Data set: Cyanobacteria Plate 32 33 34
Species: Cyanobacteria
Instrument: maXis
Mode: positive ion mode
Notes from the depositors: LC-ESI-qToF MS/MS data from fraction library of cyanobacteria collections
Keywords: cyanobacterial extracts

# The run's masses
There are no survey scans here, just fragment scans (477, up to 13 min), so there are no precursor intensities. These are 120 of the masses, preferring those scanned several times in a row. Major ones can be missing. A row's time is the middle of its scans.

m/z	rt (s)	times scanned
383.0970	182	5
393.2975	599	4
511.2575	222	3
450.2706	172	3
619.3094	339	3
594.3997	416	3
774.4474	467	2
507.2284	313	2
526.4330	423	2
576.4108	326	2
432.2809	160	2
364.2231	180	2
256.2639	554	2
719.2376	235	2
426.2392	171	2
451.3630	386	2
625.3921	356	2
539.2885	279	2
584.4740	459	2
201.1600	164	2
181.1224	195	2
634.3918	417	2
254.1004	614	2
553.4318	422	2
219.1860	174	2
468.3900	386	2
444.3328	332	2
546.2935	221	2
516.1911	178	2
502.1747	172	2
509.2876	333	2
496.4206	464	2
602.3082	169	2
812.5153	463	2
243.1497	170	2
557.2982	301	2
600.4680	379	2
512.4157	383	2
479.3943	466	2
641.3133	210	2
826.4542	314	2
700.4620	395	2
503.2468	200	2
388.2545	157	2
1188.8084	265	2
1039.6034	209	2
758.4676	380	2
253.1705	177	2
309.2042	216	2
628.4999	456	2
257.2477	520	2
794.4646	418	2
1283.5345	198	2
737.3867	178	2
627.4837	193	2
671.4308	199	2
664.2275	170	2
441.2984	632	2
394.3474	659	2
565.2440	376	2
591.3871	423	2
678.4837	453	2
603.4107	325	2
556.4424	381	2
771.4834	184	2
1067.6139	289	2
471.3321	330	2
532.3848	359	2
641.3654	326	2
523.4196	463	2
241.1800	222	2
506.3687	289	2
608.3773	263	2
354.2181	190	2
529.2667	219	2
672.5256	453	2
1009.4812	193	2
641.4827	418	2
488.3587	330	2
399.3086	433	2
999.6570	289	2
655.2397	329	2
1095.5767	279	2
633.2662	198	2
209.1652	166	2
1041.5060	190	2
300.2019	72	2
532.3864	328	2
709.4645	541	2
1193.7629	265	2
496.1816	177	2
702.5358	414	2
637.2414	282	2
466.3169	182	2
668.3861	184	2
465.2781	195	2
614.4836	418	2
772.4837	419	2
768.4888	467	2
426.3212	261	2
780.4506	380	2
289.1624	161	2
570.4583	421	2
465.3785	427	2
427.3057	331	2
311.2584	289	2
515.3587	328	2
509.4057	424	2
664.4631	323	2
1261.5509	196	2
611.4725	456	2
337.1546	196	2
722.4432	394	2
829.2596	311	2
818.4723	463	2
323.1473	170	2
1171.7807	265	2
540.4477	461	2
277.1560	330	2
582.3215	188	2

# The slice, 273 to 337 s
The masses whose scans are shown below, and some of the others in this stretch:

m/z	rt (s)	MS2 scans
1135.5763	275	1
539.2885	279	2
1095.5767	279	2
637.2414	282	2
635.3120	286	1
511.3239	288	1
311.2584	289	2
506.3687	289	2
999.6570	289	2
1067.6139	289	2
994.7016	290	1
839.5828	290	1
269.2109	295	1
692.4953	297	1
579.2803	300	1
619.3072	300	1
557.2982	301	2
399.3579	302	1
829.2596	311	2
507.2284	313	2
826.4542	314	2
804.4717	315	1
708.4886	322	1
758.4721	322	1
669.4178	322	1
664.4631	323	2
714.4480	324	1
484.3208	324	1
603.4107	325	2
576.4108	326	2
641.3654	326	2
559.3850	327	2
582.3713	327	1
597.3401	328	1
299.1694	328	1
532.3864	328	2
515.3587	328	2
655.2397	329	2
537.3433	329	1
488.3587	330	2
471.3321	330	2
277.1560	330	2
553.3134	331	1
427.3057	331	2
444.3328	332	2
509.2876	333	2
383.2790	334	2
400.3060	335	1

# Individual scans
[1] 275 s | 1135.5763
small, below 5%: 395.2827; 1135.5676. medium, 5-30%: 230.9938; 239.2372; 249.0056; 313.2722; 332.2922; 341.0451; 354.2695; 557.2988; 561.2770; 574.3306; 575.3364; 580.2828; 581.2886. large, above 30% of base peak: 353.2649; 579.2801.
Best ion formula, uncertain: C50H96NaO22S2+. Much of the strong signal is not assigned to this ion.

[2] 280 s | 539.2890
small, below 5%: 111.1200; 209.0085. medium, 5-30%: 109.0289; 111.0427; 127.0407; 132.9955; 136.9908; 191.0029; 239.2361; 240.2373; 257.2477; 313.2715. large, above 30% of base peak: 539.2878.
Best ion formula, uncertain: C25H47O10S+. Another ion of the same compound would help confirm this.
Peak formulas, by exact mass:
- 109.0289 = C6H5O2+
- 132.9955 = C4H5O3S+
- 136.9908 = C3H5O4S+
- 209.0085 = C9H5O6+
- 239.2361 = C16H31O+
- 257.2477 = C16H33O2+
- 313.2715 = C19H37O3+
- 539.2878 = C25H47O10S+ (precursor)

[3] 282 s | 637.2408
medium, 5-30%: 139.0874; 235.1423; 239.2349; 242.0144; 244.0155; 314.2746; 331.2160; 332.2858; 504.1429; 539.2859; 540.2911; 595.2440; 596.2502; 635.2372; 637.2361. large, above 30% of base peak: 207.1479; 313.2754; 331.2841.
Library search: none. No confident formula. Fragments with one fitting formula: 139.0874 C7H11N2O+.

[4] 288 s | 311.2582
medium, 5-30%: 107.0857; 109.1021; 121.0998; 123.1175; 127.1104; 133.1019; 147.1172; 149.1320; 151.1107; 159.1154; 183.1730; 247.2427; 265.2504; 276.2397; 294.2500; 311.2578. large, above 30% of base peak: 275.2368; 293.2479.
Composition C19H35O3+; not identified further.
Peak formulas, by exact mass:
- 107.0857 = C8H11+
- 109.1021 = C8H13+
- 123.1175 = C9H15+
- 133.1019 = C10H13+
- 147.1172 = C11H15+
- 149.1320 = C11H17+
- 151.1107 = C10H15O+
- 183.1730 = C12H23O+
- 247.2427 = C18H31+ (loss of CH2O2 + H2O)
- 275.2368 = C19H31O+ (loss of 2 H2O)
- 293.2479 = C19H33O2+ (loss of H2O)
- 311.2578 = C19H35O3+ (precursor)

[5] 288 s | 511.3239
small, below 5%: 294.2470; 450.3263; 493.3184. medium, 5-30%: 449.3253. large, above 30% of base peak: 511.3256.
Best ion formula, uncertain: C26H48NaO8+.
Peak formulas, by exact mass:
- 449.3253 = C25H46NaO5+ (loss of CH2O3)
- 511.3256 = C26H48NaO8+ (precursor)
Possible structures for C26H48O8 [M+Na]+ (probability):
- COC1C(C)C(CC(=O)O)OC(O)(C(C)CC(C)C(O)C(C)(O)C(O)C(C)C=C(C)C)C1(C)C: 37%
- not listed: 63%

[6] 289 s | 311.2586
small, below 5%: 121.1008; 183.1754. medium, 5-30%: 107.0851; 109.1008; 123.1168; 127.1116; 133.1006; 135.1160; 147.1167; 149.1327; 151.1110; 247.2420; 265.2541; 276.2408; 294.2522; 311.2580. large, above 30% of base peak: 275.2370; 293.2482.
Composition C19H35O3+; not identified further.
Peak formulas, by exact mass:
- 107.0851 = C8H11+
- 109.1008 = C8H13+
- 121.1008 = C9H13+
- 123.1168 = C9H15+
- 127.1116 = C8H15O+
- 133.1006 = C10H13+
- 135.1160 = C10H15+
- 147.1167 = C11H15+
- 149.1327 = C11H17+
- 151.1110 = C10H15O+
- 183.1754 = C12H23O+
- 247.2420 = C18H31+ (loss of CH2O2 + H2O)
- 265.2541 = C18H33O+ (loss of CH2O2)
- 275.2370 = C19H31O+ (loss of 2 H2O)
- 293.2482 = C19H33O2+ (loss of H2O)
- 311.2580 = C19H35O3+ (precursor)

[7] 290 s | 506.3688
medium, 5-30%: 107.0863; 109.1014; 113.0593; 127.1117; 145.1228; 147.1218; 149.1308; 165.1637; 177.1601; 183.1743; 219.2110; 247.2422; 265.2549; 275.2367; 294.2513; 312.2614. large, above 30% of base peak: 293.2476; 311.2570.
Best ion formula, uncertain: C26H52NO8+.
Peak formulas, by exact mass:
- 107.0863 = C8H11+
- 109.1014 = C8H13+
- 113.0593 = C6H9O2+
- 127.1117 = C8H15O+
- 145.1228 = C8H17O2+
- 165.1637 = C12H21+
- 183.1743 = C12H23O+
- 219.2110 = C16H27+
- 247.2422 = C18H31+
- 275.2367 = C19H31O+
- 311.2570 = C19H35O3+

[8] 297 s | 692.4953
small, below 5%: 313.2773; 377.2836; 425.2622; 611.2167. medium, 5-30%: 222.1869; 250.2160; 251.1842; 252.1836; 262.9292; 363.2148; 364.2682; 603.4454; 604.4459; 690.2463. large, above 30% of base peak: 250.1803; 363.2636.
Likely formula C37H65N5O7 ([M+H]+, ion C37H66N5O7+). Likely class: Carboxylic acids and derivatives.
Peak formulas, by exact mass:
- 250.1803 = C15H24NO2+
- 250.2160 = C16H28NO+
- 363.2636 = C21H35N2O3+
- 377.2836 = C27H37O+
- 425.2622 = C22H37N2O6+
- 603.4454 = C34H59N4O5+ (loss of C3H7NO2)
Possible structures for C37H65N5O7 [M+H]+ (probability):
- C#CCCCCC(C)C(=O)N(C)C(C(=O)N(C)C(C(=O)NC(C(=O)N(C)C(C(=O)NC(C)C(=O)O)C(C)CC)C(C)CC)C(C)C)C(C)C (in silico): 22%
- not listed: 78%

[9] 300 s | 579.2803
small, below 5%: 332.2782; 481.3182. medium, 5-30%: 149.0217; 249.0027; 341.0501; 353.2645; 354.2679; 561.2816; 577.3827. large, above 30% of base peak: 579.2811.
Probably SQMG 16:0, C25H48O11S, as [M+Na]+.
Peak formulas, by exact mass:
- 341.0501 = C9H18NaO10S+
- 353.2645 = C19H38NaO4+
- 579.2811 = C25H48NaO11S+ (precursor)

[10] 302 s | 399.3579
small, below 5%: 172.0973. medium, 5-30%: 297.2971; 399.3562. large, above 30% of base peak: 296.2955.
Tentatively pendecamaine, CCCCCCCCCCCCCCCC(=O)NCCC[N+](C)(C)CC(=O)[O-] or a related isomer (C23H46N2O3, [M+H]+). Likely class: Carboxylic acids and derivatives.
Peak formulas, by exact mass:
- 296.2955 = C19H38NO+
- 399.3562 = C23H47N2O3+ (precursor)

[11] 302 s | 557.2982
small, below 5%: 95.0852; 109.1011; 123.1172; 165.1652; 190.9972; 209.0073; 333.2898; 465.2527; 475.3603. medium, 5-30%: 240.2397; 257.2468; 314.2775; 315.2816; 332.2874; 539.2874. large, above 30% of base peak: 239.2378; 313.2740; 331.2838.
Comes out with scan 9, and together they fit one molecule, C25H48O11S, as [M+Na]+ there and [M+H]+ here. So this ion is probably C25H49O11S+.
Peak formulas, by exact mass:
- 123.1172 = C9H15+
- 209.0073 = C9H5O6+
- 239.2378 = C16H31O+
- 257.2468 = C16H33O2+
- 313.2740 = C19H37O3+
- 331.2838 = C19H39O4+
- 539.2874 = C25H47O10S+ (loss of H2O)

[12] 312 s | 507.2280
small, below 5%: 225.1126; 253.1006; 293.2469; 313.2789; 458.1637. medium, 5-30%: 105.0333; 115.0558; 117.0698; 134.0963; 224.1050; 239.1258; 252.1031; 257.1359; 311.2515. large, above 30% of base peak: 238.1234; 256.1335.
[M+H]+ of Asperphenamate (C32H30N2O4); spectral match. O=C(NC(COC(=O)C(Cc1ccccc1)NC(=O)c1ccccc1)Cc1ccccc1)c1ccccc1. (Organic acids and derivatives > Carboxylic acids and derivatives).
Peak formulas, by exact mass:
- 105.0333 = C7H5O+ benzoyl
- 117.0698 = C9H9+
- 134.0963 = C9H12N+
- 224.1050 = C12H16O4+•
- 225.1126 = C12H17O4+
- 238.1234 = C16H16NO+ from *CC(Cc1ccccc1)NC(=O)c1ccccc1
- 252.1031 = C16H14NO2+
- 253.1006 = C20H13+
- 256.1335 = C16H18NO2+

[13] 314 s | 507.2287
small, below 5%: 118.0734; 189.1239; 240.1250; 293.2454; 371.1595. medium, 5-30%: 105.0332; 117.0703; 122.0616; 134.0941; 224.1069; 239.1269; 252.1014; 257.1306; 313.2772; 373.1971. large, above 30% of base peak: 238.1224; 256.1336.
Neutral formula C32H30N2O4 ([M+H]+); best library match Asperphenamate, SMILES O=C(NC(COC(=O)C(Cc1ccccc1)NC(=O)c1ccccc1)Cc1ccccc1)c1ccccc1. Belongs to Organic acids and derivatives > Carboxylic acids and derivatives.
Peak formulas, by exact mass:
- 105.0332 = C7H5O+ benzoyl
- 117.0703 = C9H9+
- 224.1069 = C15H14NO+ from *C(Cc1ccccc1)NC(=O)c1ccccc1
- 238.1224 = C16H16NO+ from *CC(Cc1ccccc1)NC(=O)c1ccccc1
- 252.1014 = C16H14NO2+
- 256.1336 = C16H18NO2+
- 257.1306 = C20H17+

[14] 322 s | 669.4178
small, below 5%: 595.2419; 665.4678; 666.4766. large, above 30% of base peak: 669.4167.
Composition C34H62NaO11+; not identified further. Another ion of the same compound would help confirm this.

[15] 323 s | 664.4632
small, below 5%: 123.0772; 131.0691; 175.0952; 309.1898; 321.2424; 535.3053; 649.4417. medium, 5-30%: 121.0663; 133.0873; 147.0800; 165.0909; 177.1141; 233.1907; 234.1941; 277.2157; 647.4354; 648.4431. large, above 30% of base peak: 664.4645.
Composition C34H66NO11+; not identified further. Likely class: Benzene and substituted derivatives.
Peak formulas, by exact mass:
- 131.0691 = C6H11O3+
- 147.0800 = C10H11O+
- 165.0909 = C10H13O2+
- 175.0952 = C8H15O4+
- 177.1141 = C11H15NO+•
- 233.1907 = C16H25O+
- 277.2157 = C18H29O2+
- 309.1898 = C14H29O7+
- 321.2424 = C20H33O3+
- 647.4354 = C34H63O11+ (loss of NH3)
- 664.4645 = C34H66NO11+ (precursor)

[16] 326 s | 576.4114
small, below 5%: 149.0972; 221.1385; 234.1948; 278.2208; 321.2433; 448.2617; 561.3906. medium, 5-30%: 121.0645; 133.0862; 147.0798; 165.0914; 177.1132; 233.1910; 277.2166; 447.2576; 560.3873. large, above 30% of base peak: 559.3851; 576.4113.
[M+NH4]+ of C30H54O9, probably Anapoe-X-114, CC(C)(C)CC(C)(C)c1ccc(OCCOCCOCCOCCOCCOCCOCCOCCO)cc1. Likely class: Benzene and substituted derivatives.
Peak formulas, by exact mass:
- 121.0645 = C8H9O+
- 133.0862 = C6H13O3+ from *CCOCCOCCO
- 147.0798 = C10H11O+
- 165.0914 = C10H13O2+
- 177.1132 = C8H17O4+ from *CCOCCOCCOCCO
- 221.1385 = C10H21O5+ from *CCOCCOCCOCCOCCO
- 233.1910 = C16H25O+ from *CCOc1ccc(C(C)(C)CC(C)(C)C)cc1
- 277.2166 = C18H29O2+ from *CCOCCOc1ccc(C(C)(C)CC(C)(C)C)cc1
- 447.2576 = C22H39O9+ from *c1ccc(OCCOCCOCCOCCOCCOCCOCCOCCO)cc1
- 559.3851 = C30H55O9+ (loss of NH3)
- 576.4113 = C30H58NO9+ (precursor)
Possible structures for C30H54O9 [M+NH4]+ (probability):
- Anapoe-X-114, CC(C)(C)CC(C)(C)c1ccc(OCCOCCOCCOCCOCCOCCOCCOCCO)cc1: 73%
- CCCCCCCCc1ccc(OCCOCCOCCOCCOCCOCCOCCOCCO)cc1: 4%
- not listed: 23%

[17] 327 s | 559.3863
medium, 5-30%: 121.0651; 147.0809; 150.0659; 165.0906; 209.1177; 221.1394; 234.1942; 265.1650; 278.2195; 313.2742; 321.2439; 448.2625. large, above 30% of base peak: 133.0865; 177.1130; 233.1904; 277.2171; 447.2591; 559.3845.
Appears at about the same time as scan 16, and the two masses fit one molecule, C30H54O9, as [M+NH4]+ there and [M+H]+ here. So this ion is probably C30H55O9+.
Peak formulas, by exact mass:
- 121.0651 = C8H9O+
- 133.0865 = C6H13O3+
- 147.0809 = C10H11O+
- 165.0906 = C10H13O2+
- 177.1130 = C8H17O4+
- 209.1177 = C12H17O3+
- 221.1394 = C10H21O5+
- 233.1904 = C16H25O+
- 265.1650 = C12H25O6+
- 277.2171 = C18H29O2+
- 313.2742 = C19H37O3+
- 321.2439 = C20H33O3+
- 447.2591 = C22H39O9+
- 559.3845 = C30H55O9+ (precursor)
Possible structures for C30H54O9 [M+H]+ (probability):
- Anapoe-X-114, CC(C)(C)CC(C)(C)c1ccc(OCCOCCOCCOCCOCCOCCOCCOCCO)cc1: 46%
- not listed: 54%

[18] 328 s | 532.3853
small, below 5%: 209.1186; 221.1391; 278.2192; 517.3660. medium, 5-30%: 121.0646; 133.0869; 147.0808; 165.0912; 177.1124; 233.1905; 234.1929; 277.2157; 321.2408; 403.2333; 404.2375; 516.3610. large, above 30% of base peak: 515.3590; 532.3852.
[M+NH4]+ of C28H50O8, probably CC(C)(C)CC(C)(C)c1ccc(OCCOCCOCCOCCOCCOCCOCCO)cc1. Likely class: Benzene and substituted derivatives.
Peak formulas, by exact mass:
- 121.0646 = C8H9O+
- 147.0808 = C10H11O+
- 165.0912 = C10H13O2+
- 209.1186 = C12H17O3+
- 233.1905 = C16H25O+ from *CCOc1ccc(C(C)(C)CC(C)(C)C)cc1
- 277.2157 = C18H29O2+ from *CCOCCOc1ccc(C(C)(C)CC(C)(C)C)cc1
- 403.2333 = C20H35O8+ from *c1ccc(OCCOCCOCCOCCOCCOCCOCCO)cc1
- 515.3590 = C28H51O8+ (loss of NH3)
- 532.3852 = C28H54NO8+ (precursor)
Possible structures for C28H50O8 [M+NH4]+ (probability):
- CC(C)(C)CC(C)(C)c1ccc(OCCOCCOCCOCCOCCOCCOCCO)cc1: 75%
- CCCCCC(C)(C)c1ccc(OCCOCCOCCOCCOCCOCCOCCO)cc1: 4%
- not listed: 21%

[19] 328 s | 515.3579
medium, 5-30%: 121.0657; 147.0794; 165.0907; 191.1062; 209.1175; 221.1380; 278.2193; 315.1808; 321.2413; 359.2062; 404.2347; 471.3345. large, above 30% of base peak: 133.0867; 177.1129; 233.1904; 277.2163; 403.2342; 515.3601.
Elutes with scan 18, and together they fit one molecule, C28H50O8, as [M+NH4]+ there and [M+H]+ here. Tentatively CC(C)(C)CC(C)(C)c1ccc(OCCOCCOCCOCCOCCOCCOCCO)cc1 (C28H50O8, [M+H]+). Likely class: Benzene and substituted derivatives.
Peak formulas, by exact mass:
- 121.0657 = C8H9O+
- 147.0794 = C10H11O+
- 165.0907 = C10H13O2+
- 191.1062 = C12H15O2+
- 209.1175 = C12H17O3+
- 233.1904 = C16H25O+
- 277.2163 = C18H29O2+
- 315.1808 = C16H27O6+
- 321.2413 = C20H33O3+
- 359.2062 = C18H31O7+
- 403.2342 = C20H35O8+
- 471.3345 = C26H47O7+ (loss of C2H4O)
- 515.3601 = C28H51O8+ (precursor)
Possible structures for C28H50O8 [M+H]+ (probability):
- CC(C)(C)CC(C)(C)c1ccc(OCCOCCOCCOCCOCCOCCOCCO)cc1: 63%
- not listed: 37%

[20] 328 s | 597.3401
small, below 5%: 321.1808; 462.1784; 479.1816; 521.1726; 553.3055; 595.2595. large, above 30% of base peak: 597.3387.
Elutes with scan 16, and together they fit one molecule, C30H54O9, as [M+NH4]+ there and [M+K]+ here. The ion is then C30H54KO9+.

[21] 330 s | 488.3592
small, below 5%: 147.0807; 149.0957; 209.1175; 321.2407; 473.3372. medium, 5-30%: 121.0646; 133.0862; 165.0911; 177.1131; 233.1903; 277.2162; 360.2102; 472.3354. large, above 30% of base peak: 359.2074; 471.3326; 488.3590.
[M+NH4]+ of C26H46O7, probably CC(C)(C)CC(C)(C)c1ccc(OCCOCCOCCOCCOCCOCCO)cc1. Likely class: Benzene and substituted derivatives.
Peak formulas, by exact mass:
- 121.0646 = C8H9O+
- 147.0807 = C10H11O+
- 165.0911 = C10H13O2+
- 233.1903 = C16H25O+ from *CCOc1ccc(C(C)(C)CC(C)(C)C)cc1
- 359.2074 = C18H31O7+ from *c1ccc(OCCOCCOCCOCCOCCOCCO)cc1
- 471.3326 = C26H47O7+ (loss of NH3)
- 488.3590 = C26H50NO7+ (precursor)
Possible structures for C26H46O7 [M+NH4]+ (probability):
- CC(C)(C)CC(C)(C)c1ccc(OCCOCCOCCOCCOCCOCCO)cc1: 76%
- not listed: 24%

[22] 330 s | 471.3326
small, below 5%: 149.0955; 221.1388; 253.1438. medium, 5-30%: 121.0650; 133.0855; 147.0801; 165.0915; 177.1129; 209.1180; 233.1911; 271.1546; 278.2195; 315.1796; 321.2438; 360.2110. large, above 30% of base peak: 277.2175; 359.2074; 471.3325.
Comes out with scan 21, and together they fit one molecule, C26H46O7, as [M+NH4]+ there and [M+H]+ here. Tentatively CC(C)(C)CC(C)(C)c1ccc(OCCOCCOCCOCCOCCOCCO)cc1 (C26H46O7, [M+H]+). Likely class: Benzene and substituted derivatives.
Peak formulas, by exact mass:
- 121.0650 = C8H9O+
- 147.0801 = C10H11O+
- 165.0915 = C10H13O2+
- 209.1180 = C12H17O3+
- 233.1911 = C16H25O+
- 253.1438 = C14H21O4+
- 271.1546 = C14H23O5+
- 277.2175 = C18H29O2+
- 315.1796 = C16H27O6+
- 321.2438 = C20H33O3+
- 359.2074 = C18H31O7+
- 471.3325 = C26H47O7+ (precursor)
Possible structures for C26H46O7 [M+H]+ (probability):
- CC(C)(C)CC(C)(C)c1ccc(OCCOCCOCCOCCOCCOCCO)cc1: 60%
- not listed: 40%

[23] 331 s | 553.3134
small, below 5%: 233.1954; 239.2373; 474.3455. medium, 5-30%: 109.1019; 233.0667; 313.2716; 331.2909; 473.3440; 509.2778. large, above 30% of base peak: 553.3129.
Comes out with scan 18, and together they fit one molecule, C28H50O8, as [M+NH4]+ there and [M+K]+ here. That would make the ion C28H50KO8+.
Peak formulas, by exact mass:
- 109.1019 = C8H13+
- 233.0667 = C9H13O7+
- 239.2373 = C16H31O+
- 313.2716 = C19H37O3+
- 473.3440 = C26H49O7+ (loss of C2HKO)
- 553.3129 = C28H50KO8+ (precursor)

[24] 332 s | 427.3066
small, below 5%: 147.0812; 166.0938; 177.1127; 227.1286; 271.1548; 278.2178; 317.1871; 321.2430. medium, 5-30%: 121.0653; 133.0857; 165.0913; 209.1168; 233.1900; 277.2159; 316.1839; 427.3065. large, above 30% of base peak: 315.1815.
[M+H]+ of C24H42O6, probably CC(C)(C)CC(C)(C)c1ccc(OCCOCCOCCOCCOCCO)cc1. Likely class: Benzene and substituted derivatives.
Peak formulas, by exact mass:
- 121.0653 = C8H9O+
- 165.0913 = C10H13O2+
- 209.1168 = C12H17O3+
- 233.1900 = C16H25O+ from *CCOc1ccc(C(C)(C)CC(C)(C)C)cc1
- 277.2159 = C18H29O2+ from *CCOCCOc1ccc(C(C)(C)CC(C)(C)C)cc1
- 315.1815 = C16H27O6+ from *c1ccc(OCCOCCOCCOCCOCCO)cc1
- 427.3065 = C24H43O6+ (precursor)
Possible structures for C24H42O6 [M+H]+ (probability):
- CC(C)(C)CC(C)(C)c1ccc(OCCOCCOCCOCCOCCO)cc1: 73%
- not listed: 27%

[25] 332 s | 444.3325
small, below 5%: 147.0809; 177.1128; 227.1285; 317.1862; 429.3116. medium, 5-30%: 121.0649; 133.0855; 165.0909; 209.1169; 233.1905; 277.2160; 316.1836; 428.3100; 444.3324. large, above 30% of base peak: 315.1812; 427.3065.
Appears at about the same time as scan 24, and together they fit one molecule, C24H42O6, as [M+H]+ there and [M+NH4]+ here. [M+NH4]+ of C24H42O6, probably CC(C)(C)CC(C)(C)c1ccc(OCCOCCOCCOCCOCCO)cc1. Likely class: Benzene and substituted derivatives.
Peak formulas, by exact mass:
- 121.0649 = C8H9O+
- 165.0909 = C10H13O2+
- 209.1169 = C12H17O3+
- 233.1905 = C16H25O+ from *CCOc1ccc(C(C)(C)CC(C)(C)C)cc1
- 315.1812 = C16H27O6+ from *c1ccc(OCCOCCOCCOCCOCCO)cc1
- 427.3065 = C24H43O6+ (loss of NH3)
- 444.3324 = C24H46NO6+ (precursor)
Possible structures for C24H42O6 [M+NH4]+ (probability):
- CC(C)(C)CC(C)(C)c1ccc(OCCOCCOCCOCCOCCO)cc1: 75%
- CCCCCC(C)(C)c1ccc(OCCOCCOCCOCCOCCO)cc1: 5%
- not listed: 20%

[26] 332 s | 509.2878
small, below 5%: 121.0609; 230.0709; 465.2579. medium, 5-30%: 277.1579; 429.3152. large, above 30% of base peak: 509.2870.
Comes out with scan 21, and the two masses fit one molecule, C26H46O7, as [M+NH4]+ there and [M+K]+ here. Tentatively CC(C)(C)CC(C)(C)c1ccc(OCCOCCOCCOCCOCCOCCO)cc1 (C26H46O7, [M+K]+). Likely class: Benzene and substituted derivatives. Another ion of the same compound would help confirm this.
Peak formulas, by exact mass:
- 230.0709 = C12H15KO2+•
- 465.2579 = C24H42KO6+ (loss of C2H4O)
- 509.2870 = C26H46KO7+ (precursor)

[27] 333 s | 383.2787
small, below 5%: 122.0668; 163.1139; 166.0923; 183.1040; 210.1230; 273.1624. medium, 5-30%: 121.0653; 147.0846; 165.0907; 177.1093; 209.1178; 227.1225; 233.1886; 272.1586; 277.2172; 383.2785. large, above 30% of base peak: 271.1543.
Tentatively Triton X-45(n=4), CC(C)(C)CC(C)(C)c1ccc(OCCOCCOCCOCCO)cc1 (C22H38O5, [M+H]+). Likely class: Benzene and substituted derivatives.
Peak formulas, by exact mass:
- 121.0653 = C8H9O+
- 165.0907 = C10H13O2+
- 209.1178 = C12H17O3+
- 233.1886 = C16H25O+
- 271.1543 = C14H23O5+
- 277.2172 = C18H29O2+
- 383.2785 = C22H39O5+ (precursor)
Possible structures for C22H38O5 [M+H]+ (probability):
- Triton X-45(n=4), CC(C)(C)CC(C)(C)c1ccc(OCCOCCOCCOCCO)cc1: 70%
- CCCCCC(C)(C)c1ccc(OCCOCCOCCOCCO)cc1: 4%
- not listed: 26%

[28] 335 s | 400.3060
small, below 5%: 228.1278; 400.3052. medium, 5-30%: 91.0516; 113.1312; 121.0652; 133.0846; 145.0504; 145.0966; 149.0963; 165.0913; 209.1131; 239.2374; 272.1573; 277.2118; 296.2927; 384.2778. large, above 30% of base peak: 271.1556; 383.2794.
Elutes with scan 27, and the two masses fit one molecule, C22H38O5, as [M+H]+ there and [M+NH4]+ here. Tentatively Triton X-45(n=4), CC(C)(C)CC(C)(C)c1ccc(OCCOCCOCCOCCO)cc1 (C22H38O5, [M+NH4]+). Likely class: Benzene and substituted derivatives.
Peak formulas, by exact mass:
- 121.0652 = C8H9O+
- 145.0504 = C6H9O4+
- 149.0963 = C10H13O+
- 165.0913 = C10H13O2+
- 239.2374 = C16H31O+
- 271.1556 = C14H23O5+
- 296.2927 = C19H38NO+
- 383.2794 = C22H39O5+ (loss of NH3)
- 400.3052 = C22H42NO5+ (precursor)
Possible structures for C22H38O5 [M+NH4]+ (probability):
- Triton X-45(n=4), CC(C)(C)CC(C)(C)c1ccc(OCCOCCOCCOCCO)cc1: 65%
- CCCCCC(C)(C)c1ccc(OCCOCCOCCOCCO)cc1: 3%
- not listed: 32%

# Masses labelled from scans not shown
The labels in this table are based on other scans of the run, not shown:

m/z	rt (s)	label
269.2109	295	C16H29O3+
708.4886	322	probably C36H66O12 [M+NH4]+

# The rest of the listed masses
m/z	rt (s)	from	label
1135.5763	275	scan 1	tentatively C50H96NaO22S2+ (the spectrum may be mixed)
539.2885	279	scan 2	tentatively C25H47O10S+
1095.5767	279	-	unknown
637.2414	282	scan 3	unknown
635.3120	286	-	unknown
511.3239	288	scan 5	tentatively C26H48NaO8+
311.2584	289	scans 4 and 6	C19H35O3+
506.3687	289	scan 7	tentatively C26H52NO8+
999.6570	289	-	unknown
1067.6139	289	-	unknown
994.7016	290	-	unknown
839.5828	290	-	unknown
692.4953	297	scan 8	probably C37H65N5O7 [M+H]+
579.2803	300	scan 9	likely SQMG 16:0, C25H48O11S [M+Na]+
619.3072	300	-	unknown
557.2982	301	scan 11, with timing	probably [M+H]+ of the molecule that gives 579.2803 (likely SQMG 16:0)
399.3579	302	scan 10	tentatively pendecamaine or an isomer, C23H46N2O3 [M+H]+, usually a lab contaminant
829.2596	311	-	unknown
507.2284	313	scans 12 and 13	putatively Asperphenamate, C32H30N2O4 [M+H]+
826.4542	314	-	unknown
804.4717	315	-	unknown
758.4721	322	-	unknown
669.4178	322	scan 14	probably C34H62NaO11+
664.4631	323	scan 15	C34H66NO11+
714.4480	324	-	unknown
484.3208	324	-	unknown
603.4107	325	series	likely an ethoxylated polymer, in a series with steps of C2H4O
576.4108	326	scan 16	likely Anapoe-X-114, C30H54O9 [M+NH4]+, usually a lab contaminant
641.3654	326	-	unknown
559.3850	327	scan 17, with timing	probably [M+H]+ of the molecule that gives 576.4108 (likely Anapoe-X-114), usually a lab contaminant
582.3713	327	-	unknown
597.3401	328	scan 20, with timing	probably [M+K]+ of the molecule that gives 576.4108 (likely Anapoe-X-114), usually a lab contaminant
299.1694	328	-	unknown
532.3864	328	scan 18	likely CC(C)(C)CC(C)(C)c1ccc(OCCOCCOCCOCCOCCOCCOCCO)cc1, C28H50O8 [M+NH4]+, usually a lab contaminant
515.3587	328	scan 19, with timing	probably [M+H]+ of the molecule that gives 532.3864 (C28H50O8), usually a lab contaminant
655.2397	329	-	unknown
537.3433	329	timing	probably [M+Na]+ of the molecule that gives 532.3864 (C28H50O8), usually a lab contaminant
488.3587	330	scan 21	likely CC(C)(C)CC(C)(C)c1ccc(OCCOCCOCCOCCOCCOCCO)cc1, C26H46O7 [M+NH4]+, usually a lab contaminant
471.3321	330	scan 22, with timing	probably [M+H]+ of the molecule that gives 488.3587 (C26H46O7), usually a lab contaminant
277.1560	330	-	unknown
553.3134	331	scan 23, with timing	probably [M+K]+ of the molecule that gives 532.3864 (C28H50O8), usually a lab contaminant
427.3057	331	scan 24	likely CC(C)(C)CC(C)(C)c1ccc(OCCOCCOCCOCCOCCO)cc1, C24H42O6 [M+H]+, usually a lab contaminant
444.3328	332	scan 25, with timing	probably [M+NH4]+ of the molecule that gives 427.3057 (likely CC(C)(C)CC(C)(C)c1ccc(OCCOCCOCCOCCOCCO)cc1), usually a lab contaminant
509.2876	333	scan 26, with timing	probably [M+K]+ of the molecule that gives 488.3587 (C26H46O7), usually a lab contaminant
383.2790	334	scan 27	tentatively Triton X-45(n=4), C22H38O5 [M+H]+, usually a lab contaminant
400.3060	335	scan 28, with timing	probably [M+NH4]+ of the molecule that gives 383.2790 (tentatively Triton X-45(n=4)), usually a lab contaminant

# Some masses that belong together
- At 300 s, 2 masses probably come from one molecule, likely SQMG 16:0 (C25H48O11S): 579.2803 [M+Na]+ and 557.2982 [M+H]+.
- At 326 s, 3 masses probably come from one molecule, likely Anapoe-X-114 (C30H54O9), usually a lab contaminant: 576.4108 [M+NH4]+, 559.3850 [M+H]+ and 597.3401 [M+K]+.
- At 328 s, 4 masses probably come from one molecule, likely CC(C)(C)CC(C)(C)c1ccc(OCCOCCOCCOCCOCCOCCOCCO)cc1 (C28H50O8), usually a lab contaminant: 532.3864 [M+NH4]+, 515.3587 [M+H]+, 537.3433 [M+Na]+ and 553.3134 [M+K]+.
- At 330 s, 3 masses probably come from one molecule, likely CC(C)(C)CC(C)(C)c1ccc(OCCOCCOCCOCCOCCOCCO)cc1 (C26H46O7), usually a lab contaminant: 488.3587 [M+NH4]+, 471.3321 [M+H]+ and 509.2876 [M+K]+.
- At 331 s, 2 masses probably come from one molecule, likely CC(C)(C)CC(C)(C)c1ccc(OCCOCCOCCOCCOCCO)cc1 (C24H42O6), usually a lab contaminant: 427.3057 [M+H]+ and 444.3328 [M+NH4]+.
- At 334 s, 2 masses probably come from one molecule, tentatively Triton X-45(n=4) (C22H38O5), usually a lab contaminant: 383.2790 [M+H]+ and 400.3060 [M+NH4]+.